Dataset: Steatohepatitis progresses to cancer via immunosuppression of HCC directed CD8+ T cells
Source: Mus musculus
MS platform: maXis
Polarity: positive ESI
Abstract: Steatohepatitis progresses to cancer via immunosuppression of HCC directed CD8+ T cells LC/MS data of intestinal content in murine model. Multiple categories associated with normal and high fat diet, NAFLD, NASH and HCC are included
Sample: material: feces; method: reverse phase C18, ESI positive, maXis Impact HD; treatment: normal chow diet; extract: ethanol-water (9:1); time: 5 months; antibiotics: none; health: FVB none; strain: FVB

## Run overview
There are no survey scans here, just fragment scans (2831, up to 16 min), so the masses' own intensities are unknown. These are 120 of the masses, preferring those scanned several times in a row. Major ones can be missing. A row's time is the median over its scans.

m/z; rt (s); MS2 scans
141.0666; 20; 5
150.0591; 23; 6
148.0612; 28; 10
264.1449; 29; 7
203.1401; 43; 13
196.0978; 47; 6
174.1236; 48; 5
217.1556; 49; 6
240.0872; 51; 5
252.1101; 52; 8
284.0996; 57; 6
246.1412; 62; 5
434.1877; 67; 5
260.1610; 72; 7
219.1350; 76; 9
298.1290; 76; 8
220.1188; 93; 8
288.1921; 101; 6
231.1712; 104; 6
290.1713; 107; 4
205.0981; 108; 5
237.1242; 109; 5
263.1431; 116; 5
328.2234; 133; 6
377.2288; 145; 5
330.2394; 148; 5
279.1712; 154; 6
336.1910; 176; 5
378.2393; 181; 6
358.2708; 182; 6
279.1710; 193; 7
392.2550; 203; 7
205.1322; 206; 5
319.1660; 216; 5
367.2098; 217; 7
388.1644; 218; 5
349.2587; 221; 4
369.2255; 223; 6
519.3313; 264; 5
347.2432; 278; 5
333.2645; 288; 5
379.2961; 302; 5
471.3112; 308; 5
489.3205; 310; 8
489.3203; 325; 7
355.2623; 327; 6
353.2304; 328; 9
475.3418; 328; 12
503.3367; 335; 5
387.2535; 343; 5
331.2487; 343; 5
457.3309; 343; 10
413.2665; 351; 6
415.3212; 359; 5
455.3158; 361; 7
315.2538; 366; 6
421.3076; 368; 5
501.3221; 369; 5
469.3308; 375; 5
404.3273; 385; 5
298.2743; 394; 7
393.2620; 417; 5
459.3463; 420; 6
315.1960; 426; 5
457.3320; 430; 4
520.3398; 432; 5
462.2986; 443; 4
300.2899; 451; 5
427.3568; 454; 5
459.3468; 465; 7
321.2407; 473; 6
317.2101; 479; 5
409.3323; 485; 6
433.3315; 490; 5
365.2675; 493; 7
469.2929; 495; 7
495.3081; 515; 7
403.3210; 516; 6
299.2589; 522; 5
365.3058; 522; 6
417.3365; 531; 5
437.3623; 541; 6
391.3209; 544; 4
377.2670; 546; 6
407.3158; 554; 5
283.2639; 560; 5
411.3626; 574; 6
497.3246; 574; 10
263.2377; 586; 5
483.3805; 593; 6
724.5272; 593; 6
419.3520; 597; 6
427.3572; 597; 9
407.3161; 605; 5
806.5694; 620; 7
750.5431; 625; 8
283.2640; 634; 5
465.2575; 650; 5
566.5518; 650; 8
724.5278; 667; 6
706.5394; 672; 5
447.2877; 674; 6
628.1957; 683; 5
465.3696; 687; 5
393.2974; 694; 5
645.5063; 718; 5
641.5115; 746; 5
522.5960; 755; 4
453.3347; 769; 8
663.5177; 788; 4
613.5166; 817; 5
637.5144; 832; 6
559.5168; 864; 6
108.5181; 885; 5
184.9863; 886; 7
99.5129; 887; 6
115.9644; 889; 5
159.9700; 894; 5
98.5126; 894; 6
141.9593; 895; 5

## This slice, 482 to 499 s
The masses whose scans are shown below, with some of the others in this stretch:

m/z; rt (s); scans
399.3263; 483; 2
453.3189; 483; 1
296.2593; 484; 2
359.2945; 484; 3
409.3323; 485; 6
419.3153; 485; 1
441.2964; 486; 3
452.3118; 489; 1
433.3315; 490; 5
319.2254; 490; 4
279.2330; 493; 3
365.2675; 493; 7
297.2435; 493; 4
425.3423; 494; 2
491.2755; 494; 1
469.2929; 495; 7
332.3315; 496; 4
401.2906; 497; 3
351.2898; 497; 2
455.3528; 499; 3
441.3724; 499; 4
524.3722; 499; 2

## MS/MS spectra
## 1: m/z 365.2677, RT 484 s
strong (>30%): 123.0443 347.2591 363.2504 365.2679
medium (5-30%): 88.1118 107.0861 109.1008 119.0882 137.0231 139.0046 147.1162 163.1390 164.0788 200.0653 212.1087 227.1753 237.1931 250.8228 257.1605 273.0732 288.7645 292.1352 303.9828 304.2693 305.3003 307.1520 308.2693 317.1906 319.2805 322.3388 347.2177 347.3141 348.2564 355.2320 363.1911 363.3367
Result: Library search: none. Formula: undetermined. Precursor loses H2O to 347.2591. Fragments with one fitting formula: 107.0861 C8H11+, 88.1118 C5H14N+.

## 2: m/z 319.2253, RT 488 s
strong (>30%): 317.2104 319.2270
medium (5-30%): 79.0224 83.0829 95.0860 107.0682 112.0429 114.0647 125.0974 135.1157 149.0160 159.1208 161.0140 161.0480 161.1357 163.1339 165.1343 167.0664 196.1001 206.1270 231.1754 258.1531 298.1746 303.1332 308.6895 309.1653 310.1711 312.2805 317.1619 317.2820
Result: Tentative composition C20H31O3+. A better scan would help confirm this.

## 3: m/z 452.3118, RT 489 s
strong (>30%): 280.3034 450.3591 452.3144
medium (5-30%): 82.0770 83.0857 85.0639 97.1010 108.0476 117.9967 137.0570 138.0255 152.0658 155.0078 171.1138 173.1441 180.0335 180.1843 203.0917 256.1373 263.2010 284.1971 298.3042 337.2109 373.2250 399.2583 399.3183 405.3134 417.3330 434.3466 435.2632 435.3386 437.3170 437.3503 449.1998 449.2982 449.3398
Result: Tentative composition C22H47NO6P+. A better scan would help confirm this.

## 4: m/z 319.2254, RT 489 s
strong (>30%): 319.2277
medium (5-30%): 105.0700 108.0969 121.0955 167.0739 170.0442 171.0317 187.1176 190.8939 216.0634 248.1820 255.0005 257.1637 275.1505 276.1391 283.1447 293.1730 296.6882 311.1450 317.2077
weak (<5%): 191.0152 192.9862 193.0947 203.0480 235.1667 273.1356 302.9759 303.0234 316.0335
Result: Tentative composition C20H31O3+. A better scan would help confirm this.

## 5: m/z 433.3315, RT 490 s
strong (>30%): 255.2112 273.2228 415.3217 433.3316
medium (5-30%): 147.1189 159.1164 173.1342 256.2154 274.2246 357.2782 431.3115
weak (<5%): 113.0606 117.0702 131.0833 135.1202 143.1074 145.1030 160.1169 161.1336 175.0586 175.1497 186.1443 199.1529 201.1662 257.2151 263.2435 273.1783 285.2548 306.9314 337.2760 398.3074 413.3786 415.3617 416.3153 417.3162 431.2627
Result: The ion is C27H45O4+. A better scan would help confirm this.
Chance of each structure for C27H44O4 [M+H]+: CC1COC(C2(O)OC3CC4C5CCC6CC(O)CCC6(C)C5CCC4(C)C3C2C)C1, p=0.18; CC1COC2(OC3CC4C5CCC6CC(O)CCC6(C)C5CCC4(C)C3C2C)C1CO, p=0.11; CC1COC2(OC3CC4C5CCC6CC(O)CCC6(C)C5CCC4(C)C3C2C)C(O)C1, p=0.05; Barbourgenin, CC1C2C(CC3C4CCC5CC(O)CCC5(C)C4CCC32C)OC12CCC(CO)CO2, p=0.04; none of these, p=0.62
Peak assignments: 113.0606: C6H9O2+; 143.1074: C8H15O2+; 161.1336: C12H17+; 173.1342: C13H17+; 255.2112: C19H27+; 273.2228: C19H29O+; 415.3217: C27H43O3+ loss of H2O; 433.3316: C27H45O4+ precursor

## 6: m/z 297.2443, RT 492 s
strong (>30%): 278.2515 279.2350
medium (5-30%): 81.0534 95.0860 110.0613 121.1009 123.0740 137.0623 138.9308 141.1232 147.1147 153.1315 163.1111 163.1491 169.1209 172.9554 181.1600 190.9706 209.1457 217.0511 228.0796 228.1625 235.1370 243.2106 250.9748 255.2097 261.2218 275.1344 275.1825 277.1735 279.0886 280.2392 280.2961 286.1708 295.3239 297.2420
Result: The ion is C18H33O3+. A better scan would help confirm this.

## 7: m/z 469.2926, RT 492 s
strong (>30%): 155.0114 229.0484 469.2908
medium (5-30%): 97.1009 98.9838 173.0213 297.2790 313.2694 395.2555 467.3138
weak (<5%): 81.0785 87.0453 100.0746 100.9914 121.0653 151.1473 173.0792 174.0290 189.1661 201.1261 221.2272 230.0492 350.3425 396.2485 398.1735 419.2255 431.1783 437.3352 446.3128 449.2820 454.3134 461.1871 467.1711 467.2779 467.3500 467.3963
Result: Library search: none. Tentative formulas, best first: C27H42NaO5+, score 0.08. Fragments with one fitting formula: 97.1009 C7H13+.

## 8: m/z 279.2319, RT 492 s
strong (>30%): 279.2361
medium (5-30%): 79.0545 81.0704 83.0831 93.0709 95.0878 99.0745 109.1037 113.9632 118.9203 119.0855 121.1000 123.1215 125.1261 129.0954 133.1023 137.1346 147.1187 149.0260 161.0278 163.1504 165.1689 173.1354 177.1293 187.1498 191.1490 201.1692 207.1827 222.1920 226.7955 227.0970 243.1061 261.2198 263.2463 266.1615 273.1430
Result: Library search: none. Formula: undetermined. Fragments with one fitting formula: 133.1023 C10H13+, 119.0855 C9H11+, 93.0709 C7H9+, 81.0704 C6H9+, 79.0545 C6H7+.

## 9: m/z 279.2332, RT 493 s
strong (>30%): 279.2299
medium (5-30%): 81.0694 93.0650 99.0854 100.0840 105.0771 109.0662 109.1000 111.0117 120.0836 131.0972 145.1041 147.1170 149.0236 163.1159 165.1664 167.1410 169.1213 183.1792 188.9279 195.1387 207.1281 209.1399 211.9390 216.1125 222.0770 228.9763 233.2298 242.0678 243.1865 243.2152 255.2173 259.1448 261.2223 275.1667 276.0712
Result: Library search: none. Formula: undetermined. Fragments with one fitting formula: 147.1170 C11H15+, 109.0662 C7H9O+, 81.0694 C6H9+.

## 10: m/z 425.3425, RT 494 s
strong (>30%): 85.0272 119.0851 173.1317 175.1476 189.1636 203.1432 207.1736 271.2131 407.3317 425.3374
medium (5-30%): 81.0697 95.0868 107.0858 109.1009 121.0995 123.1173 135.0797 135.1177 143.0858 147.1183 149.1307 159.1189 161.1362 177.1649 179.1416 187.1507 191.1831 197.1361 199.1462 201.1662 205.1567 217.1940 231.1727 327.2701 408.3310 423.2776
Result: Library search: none. Formula: undetermined. Precursor loses H2O to 407.3317. Fragments with one fitting formula: 147.1183 C11H15+, 143.0858 C11H11+, 135.1177 C10H15+, 123.1173 C9H15+, 109.1009 C8H13+, 107.0858 C8H11+, 95.0868 C7H11+, 81.0697 C6H9+.

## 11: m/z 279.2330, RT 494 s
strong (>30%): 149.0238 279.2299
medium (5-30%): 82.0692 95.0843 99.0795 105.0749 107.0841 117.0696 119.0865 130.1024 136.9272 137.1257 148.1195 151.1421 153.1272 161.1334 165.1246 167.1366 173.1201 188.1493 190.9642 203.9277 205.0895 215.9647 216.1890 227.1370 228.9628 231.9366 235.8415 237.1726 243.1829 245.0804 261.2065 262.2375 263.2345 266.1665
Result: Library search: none. Formula: undetermined. Fragments with one fitting formula: 161.1334 C12H17+, 119.0865 C9H11+.

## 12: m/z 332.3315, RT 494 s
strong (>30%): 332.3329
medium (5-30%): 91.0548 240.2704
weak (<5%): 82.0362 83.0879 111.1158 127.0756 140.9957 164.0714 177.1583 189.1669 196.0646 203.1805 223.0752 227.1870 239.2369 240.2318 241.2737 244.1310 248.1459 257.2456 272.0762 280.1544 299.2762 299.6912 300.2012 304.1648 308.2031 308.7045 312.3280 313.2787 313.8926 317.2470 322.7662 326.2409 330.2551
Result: Tentatively Benzyl-dimethyl-tetradecylammonium, CCCCCCCCCCCCCC[N+](C)(C)Cc1ccccc1 or a related isomer (C23H42N, [M]+). Class: Benzene and substituted derivatives.
Peak assignments: 91.0548: C7H7+; 203.1805: C15H23+; 240.2704: C16H34N+ loss of C7H8; 332.3329: C23H42N+ precursor

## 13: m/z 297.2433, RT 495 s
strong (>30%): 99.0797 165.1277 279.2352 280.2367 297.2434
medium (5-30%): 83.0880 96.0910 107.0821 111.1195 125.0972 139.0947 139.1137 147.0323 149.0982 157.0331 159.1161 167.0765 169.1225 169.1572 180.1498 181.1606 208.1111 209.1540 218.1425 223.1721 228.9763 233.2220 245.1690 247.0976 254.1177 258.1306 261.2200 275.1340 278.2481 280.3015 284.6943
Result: Tentative composition C18H33O3+.

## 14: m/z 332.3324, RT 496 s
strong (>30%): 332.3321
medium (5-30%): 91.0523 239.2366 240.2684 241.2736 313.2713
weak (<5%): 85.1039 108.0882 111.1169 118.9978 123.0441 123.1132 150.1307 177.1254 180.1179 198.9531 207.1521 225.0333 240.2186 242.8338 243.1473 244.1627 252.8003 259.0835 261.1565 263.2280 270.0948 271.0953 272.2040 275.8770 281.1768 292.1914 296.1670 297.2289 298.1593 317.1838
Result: Tentatively Benzyl-dimethyl-tetradecylammonium, CCCCCCCCCCCCCC[N+](C)(C)Cc1ccccc1 or a related isomer (C23H42N, [M]+).

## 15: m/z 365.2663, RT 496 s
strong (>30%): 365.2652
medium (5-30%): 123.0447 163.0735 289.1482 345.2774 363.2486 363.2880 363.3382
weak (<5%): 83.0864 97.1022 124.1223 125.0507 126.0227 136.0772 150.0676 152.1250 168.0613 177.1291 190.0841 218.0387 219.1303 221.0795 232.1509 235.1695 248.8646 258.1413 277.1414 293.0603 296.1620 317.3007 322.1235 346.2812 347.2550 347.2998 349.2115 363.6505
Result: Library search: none. Formula: undetermined. Fragments with one fitting formula: 136.0772 C8H10NO+, 97.1022 C7H13+, 83.0864 C6H11+.

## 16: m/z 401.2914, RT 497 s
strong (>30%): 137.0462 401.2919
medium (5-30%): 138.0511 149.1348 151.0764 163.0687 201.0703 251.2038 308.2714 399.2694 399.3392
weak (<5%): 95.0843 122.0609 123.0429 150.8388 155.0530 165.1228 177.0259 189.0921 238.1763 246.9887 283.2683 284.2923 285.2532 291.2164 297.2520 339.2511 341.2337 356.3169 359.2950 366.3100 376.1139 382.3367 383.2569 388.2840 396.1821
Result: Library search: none. Tentative formulas, best first: C23H37N4O2+, score 0.57. If right, neutral C23H36N4O2, [M+H]+. Under C23H37N4O2+: peaks explained: 308.2714 C18H34N3O+, 201.0703 C16H9+, 189.0921 C12H13O2+, 151.0764 C9H11O2+, 137.0462 C5H5N4O+, 122.0609 C7H8NO+.

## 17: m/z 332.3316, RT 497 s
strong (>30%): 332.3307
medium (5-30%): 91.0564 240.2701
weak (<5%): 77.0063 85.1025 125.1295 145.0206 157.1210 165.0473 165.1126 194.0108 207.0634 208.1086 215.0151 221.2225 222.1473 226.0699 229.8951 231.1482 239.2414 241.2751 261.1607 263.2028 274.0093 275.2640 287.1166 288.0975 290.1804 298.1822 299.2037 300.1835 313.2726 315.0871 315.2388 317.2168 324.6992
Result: Tentatively Benzyl-dimethyl-tetradecylammonium, CCCCCCCCCCCCCC[N+](C)(C)Cc1ccccc1 or a related isomer (C23H42N, [M]+).

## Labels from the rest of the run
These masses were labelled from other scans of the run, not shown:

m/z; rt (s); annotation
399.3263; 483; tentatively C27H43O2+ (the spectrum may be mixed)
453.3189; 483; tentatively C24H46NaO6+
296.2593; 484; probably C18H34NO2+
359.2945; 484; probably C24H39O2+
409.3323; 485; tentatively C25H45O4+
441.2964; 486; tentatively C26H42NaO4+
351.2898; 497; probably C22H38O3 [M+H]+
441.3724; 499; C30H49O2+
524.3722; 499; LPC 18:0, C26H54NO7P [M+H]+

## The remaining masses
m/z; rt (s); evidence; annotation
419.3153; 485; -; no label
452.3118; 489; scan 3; tentatively C22H47NO6P+
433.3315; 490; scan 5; probably C27H45O4+
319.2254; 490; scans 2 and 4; tentatively C20H31O3+
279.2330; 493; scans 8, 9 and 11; no label
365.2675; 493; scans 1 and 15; no label
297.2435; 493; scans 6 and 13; probably C18H33O3+
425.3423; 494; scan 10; no label
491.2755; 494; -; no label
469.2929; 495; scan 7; no label
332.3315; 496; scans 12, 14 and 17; tentatively Benzyl-dimethyl-tetradecylammonium or an isomer, C23H42N [M]+, usually a lab contaminant
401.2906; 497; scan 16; no label
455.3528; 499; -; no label